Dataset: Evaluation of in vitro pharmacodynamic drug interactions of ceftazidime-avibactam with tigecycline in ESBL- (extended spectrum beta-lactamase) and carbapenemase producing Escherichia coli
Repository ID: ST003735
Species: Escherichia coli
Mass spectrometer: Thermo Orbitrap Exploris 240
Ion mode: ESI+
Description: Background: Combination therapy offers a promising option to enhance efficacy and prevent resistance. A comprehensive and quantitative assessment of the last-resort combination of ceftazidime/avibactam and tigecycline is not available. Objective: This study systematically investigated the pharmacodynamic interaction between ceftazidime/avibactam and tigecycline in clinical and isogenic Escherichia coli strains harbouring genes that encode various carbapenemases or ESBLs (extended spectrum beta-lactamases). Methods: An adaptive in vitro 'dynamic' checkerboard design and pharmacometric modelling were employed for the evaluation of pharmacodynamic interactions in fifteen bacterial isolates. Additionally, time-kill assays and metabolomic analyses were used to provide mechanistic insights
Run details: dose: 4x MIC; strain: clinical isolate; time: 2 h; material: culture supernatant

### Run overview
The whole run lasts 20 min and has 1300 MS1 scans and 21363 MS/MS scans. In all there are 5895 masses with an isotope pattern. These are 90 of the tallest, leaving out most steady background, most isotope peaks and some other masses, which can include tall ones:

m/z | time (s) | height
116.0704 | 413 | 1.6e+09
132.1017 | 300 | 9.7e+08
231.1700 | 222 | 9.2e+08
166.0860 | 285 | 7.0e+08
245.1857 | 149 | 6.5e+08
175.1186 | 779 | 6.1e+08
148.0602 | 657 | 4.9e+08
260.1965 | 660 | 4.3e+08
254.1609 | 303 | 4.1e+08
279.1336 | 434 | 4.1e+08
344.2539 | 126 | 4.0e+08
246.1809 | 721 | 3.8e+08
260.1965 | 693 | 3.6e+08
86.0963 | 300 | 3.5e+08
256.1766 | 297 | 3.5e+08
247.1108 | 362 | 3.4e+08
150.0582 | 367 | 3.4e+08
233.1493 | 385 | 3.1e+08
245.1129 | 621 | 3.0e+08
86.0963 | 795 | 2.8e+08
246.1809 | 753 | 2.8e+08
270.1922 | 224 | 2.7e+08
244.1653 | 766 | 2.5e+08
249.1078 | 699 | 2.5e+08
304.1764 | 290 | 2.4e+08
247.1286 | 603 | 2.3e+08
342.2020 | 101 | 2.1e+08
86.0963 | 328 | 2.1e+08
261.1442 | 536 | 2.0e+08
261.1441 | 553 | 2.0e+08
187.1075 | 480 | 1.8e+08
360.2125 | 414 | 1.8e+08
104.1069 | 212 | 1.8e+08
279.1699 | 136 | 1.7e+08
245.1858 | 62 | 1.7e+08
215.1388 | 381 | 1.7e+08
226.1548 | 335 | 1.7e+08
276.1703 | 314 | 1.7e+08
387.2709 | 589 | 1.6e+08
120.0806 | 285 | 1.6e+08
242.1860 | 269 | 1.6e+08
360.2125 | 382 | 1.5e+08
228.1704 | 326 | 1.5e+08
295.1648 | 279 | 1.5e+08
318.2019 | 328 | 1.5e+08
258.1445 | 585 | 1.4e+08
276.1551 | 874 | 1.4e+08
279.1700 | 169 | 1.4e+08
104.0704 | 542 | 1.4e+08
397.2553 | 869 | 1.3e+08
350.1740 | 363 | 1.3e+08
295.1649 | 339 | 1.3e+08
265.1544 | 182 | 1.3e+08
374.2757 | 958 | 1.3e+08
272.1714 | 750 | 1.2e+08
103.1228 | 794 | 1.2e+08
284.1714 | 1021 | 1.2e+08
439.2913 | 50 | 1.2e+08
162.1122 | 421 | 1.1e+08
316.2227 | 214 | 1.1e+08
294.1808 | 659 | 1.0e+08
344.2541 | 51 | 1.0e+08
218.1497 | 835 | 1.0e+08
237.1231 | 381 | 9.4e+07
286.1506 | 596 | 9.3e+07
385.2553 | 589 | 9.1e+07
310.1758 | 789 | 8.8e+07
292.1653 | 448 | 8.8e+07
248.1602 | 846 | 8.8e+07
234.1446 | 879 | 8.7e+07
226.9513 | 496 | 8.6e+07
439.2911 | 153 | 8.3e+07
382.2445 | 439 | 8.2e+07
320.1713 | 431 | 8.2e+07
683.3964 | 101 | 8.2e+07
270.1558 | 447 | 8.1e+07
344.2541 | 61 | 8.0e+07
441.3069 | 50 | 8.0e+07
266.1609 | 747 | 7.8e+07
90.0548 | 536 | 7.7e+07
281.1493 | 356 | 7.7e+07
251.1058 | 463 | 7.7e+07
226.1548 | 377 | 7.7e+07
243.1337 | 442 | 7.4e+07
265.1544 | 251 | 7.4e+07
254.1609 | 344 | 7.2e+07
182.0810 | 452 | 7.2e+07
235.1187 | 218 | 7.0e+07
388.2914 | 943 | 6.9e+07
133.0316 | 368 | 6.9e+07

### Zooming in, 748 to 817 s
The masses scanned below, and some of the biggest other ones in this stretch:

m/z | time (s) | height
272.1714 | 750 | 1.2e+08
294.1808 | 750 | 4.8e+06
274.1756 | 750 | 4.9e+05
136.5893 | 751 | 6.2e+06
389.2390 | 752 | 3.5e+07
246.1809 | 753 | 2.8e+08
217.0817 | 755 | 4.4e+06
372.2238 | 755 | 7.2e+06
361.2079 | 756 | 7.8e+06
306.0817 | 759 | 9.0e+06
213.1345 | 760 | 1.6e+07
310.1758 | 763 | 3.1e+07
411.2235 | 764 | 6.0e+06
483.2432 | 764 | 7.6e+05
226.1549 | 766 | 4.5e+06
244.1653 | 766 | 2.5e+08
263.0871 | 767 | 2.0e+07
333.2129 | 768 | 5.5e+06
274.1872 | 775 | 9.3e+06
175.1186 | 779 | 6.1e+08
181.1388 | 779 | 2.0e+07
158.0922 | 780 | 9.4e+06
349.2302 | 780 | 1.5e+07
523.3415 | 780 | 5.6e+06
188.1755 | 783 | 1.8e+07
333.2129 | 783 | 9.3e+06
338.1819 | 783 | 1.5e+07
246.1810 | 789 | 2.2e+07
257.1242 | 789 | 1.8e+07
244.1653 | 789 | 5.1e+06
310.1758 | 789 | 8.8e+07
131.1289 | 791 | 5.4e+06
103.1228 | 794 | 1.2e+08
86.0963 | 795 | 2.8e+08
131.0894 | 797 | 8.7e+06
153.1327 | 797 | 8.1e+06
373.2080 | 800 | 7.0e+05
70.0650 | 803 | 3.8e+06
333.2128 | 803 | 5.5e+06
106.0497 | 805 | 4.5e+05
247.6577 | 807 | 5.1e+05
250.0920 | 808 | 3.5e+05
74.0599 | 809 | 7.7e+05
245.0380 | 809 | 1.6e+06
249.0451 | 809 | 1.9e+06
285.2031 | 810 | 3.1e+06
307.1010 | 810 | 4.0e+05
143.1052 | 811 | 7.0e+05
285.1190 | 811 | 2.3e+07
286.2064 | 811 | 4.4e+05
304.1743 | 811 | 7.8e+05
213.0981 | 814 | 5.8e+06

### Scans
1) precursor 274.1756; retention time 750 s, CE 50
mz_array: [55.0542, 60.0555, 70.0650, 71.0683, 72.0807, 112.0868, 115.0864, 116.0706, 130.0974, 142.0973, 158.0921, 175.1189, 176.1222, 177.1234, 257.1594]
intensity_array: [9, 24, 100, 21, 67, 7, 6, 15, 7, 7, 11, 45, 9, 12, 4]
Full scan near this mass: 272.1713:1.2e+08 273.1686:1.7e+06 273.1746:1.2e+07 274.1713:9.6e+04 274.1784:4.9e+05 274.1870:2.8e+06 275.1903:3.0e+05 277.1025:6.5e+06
Fragments: 116.0706 C5H10NO2+, 72.0807 C4H10N+, 70.0650 C4H8N+. Likely formula C12H23N3O4 ([M+H]+, ion C12H24N3O4+). The spectrum may be mixed.

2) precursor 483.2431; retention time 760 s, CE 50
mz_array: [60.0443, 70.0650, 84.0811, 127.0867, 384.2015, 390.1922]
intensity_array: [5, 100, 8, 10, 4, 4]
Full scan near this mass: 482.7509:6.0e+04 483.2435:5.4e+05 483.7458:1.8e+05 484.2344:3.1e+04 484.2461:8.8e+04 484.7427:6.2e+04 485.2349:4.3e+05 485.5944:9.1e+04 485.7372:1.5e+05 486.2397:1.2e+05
Low-mass fragments fit 127.0867 C6H11N2O+, 84.0811 C5H10N+, 70.0650 C4H8N+, 60.0443 C2H6NO+. Commonly read as 70.0650 (proline immonium), though other structures fit.

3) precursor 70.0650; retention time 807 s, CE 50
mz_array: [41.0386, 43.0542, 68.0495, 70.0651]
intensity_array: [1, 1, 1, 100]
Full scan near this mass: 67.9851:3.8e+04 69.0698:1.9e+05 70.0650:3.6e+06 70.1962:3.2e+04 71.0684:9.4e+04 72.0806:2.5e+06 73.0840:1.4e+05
Assigned product ions: 43.0542 C3H7+, 41.0386 C3H5+. Ion formula C4H8N+; adduct and structure open. May be an in-source fragment.

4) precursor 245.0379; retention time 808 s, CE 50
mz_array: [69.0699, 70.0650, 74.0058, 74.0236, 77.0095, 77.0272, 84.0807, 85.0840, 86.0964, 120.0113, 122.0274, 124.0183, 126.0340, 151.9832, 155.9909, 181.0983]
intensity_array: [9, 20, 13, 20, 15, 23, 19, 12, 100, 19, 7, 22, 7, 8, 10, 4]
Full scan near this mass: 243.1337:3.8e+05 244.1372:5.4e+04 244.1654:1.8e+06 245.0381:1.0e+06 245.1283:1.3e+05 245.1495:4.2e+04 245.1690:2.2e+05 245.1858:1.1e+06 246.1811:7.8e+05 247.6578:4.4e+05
Ion formula probably C12H9N2O2S+. The call may need more than this one scan. Some main peaks are unassigned, so the spectrum may be mixed. The spectrum may be mixed.

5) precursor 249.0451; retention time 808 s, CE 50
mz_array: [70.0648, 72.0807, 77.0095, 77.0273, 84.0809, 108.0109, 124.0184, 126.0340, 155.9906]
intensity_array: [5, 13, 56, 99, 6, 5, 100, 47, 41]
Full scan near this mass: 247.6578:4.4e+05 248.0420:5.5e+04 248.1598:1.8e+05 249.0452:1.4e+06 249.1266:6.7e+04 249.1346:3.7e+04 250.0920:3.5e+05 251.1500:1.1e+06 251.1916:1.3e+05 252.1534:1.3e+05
Unassigned.

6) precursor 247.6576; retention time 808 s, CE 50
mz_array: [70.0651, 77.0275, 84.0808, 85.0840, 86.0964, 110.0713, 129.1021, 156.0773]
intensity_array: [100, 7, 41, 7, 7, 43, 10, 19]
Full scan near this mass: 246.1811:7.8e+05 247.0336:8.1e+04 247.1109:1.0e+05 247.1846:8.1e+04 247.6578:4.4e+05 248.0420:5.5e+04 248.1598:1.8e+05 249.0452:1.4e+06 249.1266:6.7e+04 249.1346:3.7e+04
Not annotated.

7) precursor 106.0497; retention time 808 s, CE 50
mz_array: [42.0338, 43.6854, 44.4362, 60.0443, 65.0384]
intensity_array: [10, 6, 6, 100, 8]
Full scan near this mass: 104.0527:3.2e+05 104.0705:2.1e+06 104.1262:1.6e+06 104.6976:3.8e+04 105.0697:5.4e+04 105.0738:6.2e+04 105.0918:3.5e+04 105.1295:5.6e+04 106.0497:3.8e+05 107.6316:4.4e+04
Peaks explained: 60.0443 C2H6NO+, 42.0338 C2H4N+. Tentatively SERINE, NC(CO)C(=O)O (C3H7NO3, [M+H]+).
Possible structures for C3H7NO3 [M+H]+ (probability): SERINE, NC(CO)C(=O)O (0.50); other (0.50)

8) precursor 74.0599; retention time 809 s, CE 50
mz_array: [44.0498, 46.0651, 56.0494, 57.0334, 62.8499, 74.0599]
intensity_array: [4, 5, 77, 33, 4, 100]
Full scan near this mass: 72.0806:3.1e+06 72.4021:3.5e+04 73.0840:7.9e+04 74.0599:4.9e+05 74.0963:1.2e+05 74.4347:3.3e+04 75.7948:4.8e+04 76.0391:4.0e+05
Assigned ions: 57.0334 C3H5O+, 56.0494 C3H6N+. Likely formula C3H7NO ([M+H]+, ion C3H8NO+).
Possible structures for C3H7NO [M+H]+ (probability): Aminoacetone, CC(=O)CN (0.39); Propanamide, CCC(N)=O (0.09); 2-aminoprop-2-en-1-ol, C=C(N)CO (0.03); other (0.49)

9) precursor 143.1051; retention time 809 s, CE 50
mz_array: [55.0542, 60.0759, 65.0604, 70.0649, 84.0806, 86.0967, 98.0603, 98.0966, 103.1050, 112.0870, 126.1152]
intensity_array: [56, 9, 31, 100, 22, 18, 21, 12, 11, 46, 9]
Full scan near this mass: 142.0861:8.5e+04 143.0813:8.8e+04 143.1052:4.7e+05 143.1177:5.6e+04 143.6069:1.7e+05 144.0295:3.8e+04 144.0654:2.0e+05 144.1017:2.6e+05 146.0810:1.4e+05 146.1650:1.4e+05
Low-mass fragments fit 112.0870 C5H10N3+, 98.0603 C5H8NO+, 84.0806 C5H10N+, 70.0649 C4H8N+, 55.0542 C4H7+. Commonly read as 84.0806 (lysine or pipecolate immonium), 70.0649 (proline immonium), though other structures fit.

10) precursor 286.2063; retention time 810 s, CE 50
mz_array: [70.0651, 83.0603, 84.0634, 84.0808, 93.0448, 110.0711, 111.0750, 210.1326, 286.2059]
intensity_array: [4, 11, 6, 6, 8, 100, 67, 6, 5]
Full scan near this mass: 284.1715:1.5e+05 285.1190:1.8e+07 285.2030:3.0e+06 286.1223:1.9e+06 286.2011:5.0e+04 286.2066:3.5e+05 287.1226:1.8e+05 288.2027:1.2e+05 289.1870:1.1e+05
Low-mass fragments fit 110.0711 C5H8N3+, 84.0808 C5H10N+, 83.0603 C4H7N2+. Commonly read as 110.0711 (histidine immonium), though other structures fit. The spectrum may be mixed.

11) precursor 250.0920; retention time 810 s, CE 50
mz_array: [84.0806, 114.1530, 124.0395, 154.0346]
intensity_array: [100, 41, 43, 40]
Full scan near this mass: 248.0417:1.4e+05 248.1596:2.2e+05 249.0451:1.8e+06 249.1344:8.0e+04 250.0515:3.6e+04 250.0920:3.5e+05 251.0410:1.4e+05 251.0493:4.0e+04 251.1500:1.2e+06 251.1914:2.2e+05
Assigned ions: 154.0346 C3H8NO6+, 124.0395 C6H6NO2+, 84.0806 C5H10N+. Ion formula probably C9H16NO7+.
Possible structures for C9H17NO8 [M+H-H2O]+ (probability): Neuraminic acid, NC1C(O)CC(O)(C(=O)O)OC1C(O)C(O)CO (0.11); other (0.89)

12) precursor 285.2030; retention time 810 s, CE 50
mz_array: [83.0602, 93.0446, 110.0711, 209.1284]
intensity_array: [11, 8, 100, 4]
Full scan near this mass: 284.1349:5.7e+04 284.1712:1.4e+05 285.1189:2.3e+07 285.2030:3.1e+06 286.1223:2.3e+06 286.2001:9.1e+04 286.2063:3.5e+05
Formula candidates: C12H25N6O2+, score 0.57. The first would be C12H24N6O2 as [M+H]+. If C12H25N6O2+: assigned ions: 110.0711 C5H8N3+, 93.0446 C5H5N2+, 83.0602 C4H7N2+. The spectrum may be mixed.

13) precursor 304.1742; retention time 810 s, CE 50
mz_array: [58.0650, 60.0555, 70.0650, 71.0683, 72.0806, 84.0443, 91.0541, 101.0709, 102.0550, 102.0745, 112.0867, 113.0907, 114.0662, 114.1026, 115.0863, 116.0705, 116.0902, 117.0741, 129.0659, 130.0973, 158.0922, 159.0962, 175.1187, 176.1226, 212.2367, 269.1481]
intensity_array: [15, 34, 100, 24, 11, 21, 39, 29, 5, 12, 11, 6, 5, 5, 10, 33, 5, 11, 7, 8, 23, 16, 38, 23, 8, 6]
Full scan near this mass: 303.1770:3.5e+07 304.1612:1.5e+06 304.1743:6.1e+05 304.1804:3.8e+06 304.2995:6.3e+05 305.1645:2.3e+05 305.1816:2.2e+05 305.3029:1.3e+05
Low-mass fragments fit 158.0922 C6H12N3O2+, 116.0705 C5H10NO2+, 101.0709 C4H9N2O+, 91.0541 C7H7+, 70.0650 C4H8N+. Commonly read as 91.0541 (benzyl or tropylium), 70.0650 (proline immonium), though other structures fit. The spectrum may be mixed.

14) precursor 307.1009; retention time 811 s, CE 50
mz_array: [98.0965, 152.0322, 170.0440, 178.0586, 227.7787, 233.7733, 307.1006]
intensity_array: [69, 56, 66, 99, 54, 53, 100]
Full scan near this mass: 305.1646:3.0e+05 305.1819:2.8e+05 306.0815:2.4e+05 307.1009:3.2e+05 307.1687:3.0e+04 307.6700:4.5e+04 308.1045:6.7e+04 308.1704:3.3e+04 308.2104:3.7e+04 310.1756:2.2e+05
Likely formula C11H16N4O5 ([M+Na]+, ion C11H16N4NaO5+). Class: Carboxylic acids and derivatives. This scan alone may not settle the call.
Possible structures for C11H16N4O5 [M+Na]+ (probability): gamma-Glu-His, NC(CCC(=O)NC(Cc1cnc[nH]1)C(=O)O)C(=O)O (0.09); Histidylglutamic acid, NC(Cc1c[nH]cn1)C(=O)NC(CCC(=O)O)C(=O)O (0.05); other (0.86)

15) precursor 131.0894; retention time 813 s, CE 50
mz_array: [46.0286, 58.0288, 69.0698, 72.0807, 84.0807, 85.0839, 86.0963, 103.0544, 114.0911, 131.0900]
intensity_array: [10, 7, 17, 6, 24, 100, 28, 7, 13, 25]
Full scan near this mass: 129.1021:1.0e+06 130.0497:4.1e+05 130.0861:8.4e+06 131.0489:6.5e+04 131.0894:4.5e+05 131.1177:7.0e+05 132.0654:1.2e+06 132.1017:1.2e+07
Ion formula C6H12NO2+; adduct and structure open. What was isolated is the M+1 isotope of that ion. The spectrum may be mixed.

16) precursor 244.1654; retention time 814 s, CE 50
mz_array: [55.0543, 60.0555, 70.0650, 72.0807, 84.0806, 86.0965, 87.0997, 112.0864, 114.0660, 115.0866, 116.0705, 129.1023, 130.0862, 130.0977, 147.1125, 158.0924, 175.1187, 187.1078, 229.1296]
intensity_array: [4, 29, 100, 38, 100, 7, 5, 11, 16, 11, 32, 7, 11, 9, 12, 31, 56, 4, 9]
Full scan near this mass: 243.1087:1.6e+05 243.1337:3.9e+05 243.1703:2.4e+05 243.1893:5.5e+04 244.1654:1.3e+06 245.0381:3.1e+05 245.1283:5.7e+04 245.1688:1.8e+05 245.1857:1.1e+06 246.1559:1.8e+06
Assigned ions: 116.0705 C5H10NO2+, 84.0806 C5H10N+, 72.0807 C4H10N+, 70.0650 C4H8N+. Likely formula C11H21N3O3 ([M+H]+, ion C11H22N3O3+).

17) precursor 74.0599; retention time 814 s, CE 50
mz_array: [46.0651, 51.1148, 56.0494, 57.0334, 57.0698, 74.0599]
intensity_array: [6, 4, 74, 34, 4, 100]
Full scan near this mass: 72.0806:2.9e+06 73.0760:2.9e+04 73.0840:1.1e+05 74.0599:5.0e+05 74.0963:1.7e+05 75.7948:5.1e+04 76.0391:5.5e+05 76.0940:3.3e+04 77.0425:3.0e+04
Ion formula C3H8NO+; adduct and structure open. May be an in-source fragment.

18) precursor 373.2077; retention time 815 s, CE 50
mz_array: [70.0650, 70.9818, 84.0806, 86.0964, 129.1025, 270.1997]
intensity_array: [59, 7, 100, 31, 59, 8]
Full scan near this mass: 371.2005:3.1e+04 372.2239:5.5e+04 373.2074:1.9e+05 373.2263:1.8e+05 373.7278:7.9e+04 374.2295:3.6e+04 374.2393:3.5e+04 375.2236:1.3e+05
Assigned ions: 129.1025 C6H13N2O+, 86.0964 C5H12N+, 84.0806 C5H10N+, 70.0650 C4H8N+. Ion formula probably C16H29N4O6+.

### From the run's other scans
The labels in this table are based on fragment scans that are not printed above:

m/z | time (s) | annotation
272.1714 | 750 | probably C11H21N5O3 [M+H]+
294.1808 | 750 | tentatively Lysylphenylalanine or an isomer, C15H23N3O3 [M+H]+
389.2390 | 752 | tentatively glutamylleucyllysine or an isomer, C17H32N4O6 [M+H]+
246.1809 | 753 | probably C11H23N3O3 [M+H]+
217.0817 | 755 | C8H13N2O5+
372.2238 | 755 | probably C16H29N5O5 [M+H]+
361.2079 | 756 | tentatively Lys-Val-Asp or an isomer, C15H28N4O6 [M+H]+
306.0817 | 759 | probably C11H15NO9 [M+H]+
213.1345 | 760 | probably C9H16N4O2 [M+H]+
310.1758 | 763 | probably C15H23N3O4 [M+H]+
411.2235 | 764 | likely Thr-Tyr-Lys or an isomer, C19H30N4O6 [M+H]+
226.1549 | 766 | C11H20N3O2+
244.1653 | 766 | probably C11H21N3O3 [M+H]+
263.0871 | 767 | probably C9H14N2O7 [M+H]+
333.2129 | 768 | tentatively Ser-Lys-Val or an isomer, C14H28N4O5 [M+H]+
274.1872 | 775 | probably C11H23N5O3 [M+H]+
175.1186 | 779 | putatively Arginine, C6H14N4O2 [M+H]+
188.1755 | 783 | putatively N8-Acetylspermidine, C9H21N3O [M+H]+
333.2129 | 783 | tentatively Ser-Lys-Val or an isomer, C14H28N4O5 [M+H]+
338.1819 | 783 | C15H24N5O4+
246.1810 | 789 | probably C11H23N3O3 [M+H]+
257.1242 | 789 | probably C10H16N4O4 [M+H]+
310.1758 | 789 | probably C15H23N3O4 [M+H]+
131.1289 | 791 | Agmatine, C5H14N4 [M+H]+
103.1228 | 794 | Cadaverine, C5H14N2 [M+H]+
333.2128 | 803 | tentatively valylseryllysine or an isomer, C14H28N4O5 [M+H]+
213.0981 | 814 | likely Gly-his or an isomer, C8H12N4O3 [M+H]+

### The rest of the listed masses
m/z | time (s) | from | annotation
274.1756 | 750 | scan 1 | probably C12H23N3O4 [M+H]+ (the spectrum may be mixed)
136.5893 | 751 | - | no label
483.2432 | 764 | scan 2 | no label
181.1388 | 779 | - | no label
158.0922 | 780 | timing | probably [M+H-NH3]+ of the molecule that gives 175.1186 (putatively Arginine)
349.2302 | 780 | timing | probably [2M+H]+ of the molecule that gives 175.1186 (putatively Arginine)
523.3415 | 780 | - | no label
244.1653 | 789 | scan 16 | probably C11H21N3O3 [M+H]+
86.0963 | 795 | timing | probably [M+H-NH3]+ of the molecule that gives 103.1228 (Cadaverine)
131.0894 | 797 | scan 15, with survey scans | probably an isotope peak of 130.0860
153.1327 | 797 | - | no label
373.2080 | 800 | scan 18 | tentatively C16H29N4O6+
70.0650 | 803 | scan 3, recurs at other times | C4H8N+ (perhaps background, or a peak's tail)
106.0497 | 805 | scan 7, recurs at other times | tentatively SERINE, C3H7NO3 [M+H]+ (perhaps background, or a peak's tail)
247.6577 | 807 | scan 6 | no label
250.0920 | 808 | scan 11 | tentatively C9H16NO7+
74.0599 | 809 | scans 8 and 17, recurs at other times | probably C3H7NO [M+H]+ (perhaps background, or a peak's tail)
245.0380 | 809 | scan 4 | tentatively C12H9N2O2S+ (the spectrum may be mixed)
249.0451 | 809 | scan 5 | no label
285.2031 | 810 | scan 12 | no label
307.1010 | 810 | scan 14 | probably C11H16N4O5 [M+Na]+
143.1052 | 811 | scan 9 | no label
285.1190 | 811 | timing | probably [M+H]+ of the molecule that gives 307.1010 (C11H16N4O5)
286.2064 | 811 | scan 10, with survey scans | probably an isotope peak of 285.2031
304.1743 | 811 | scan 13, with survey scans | probably an isotope peak of 303.1771

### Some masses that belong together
- At 779 s, 3 masses probably come from one molecule, putatively Arginine (C6H14N4O2): 175.1186 [M+H]+, 349.2302 [2M+H]+ and 158.0922 [M+H-NH3]+.
- At 794 s, 2 masses probably come from one molecule, Cadaverine (C5H14N2): 103.1228 [M+H]+ and 86.0963 [M+H-NH3]+.
- At 810 s, 2 masses probably come from one molecule, C11H16N4O5: 307.1010 [M+Na]+ and 285.1190 [M+H]+.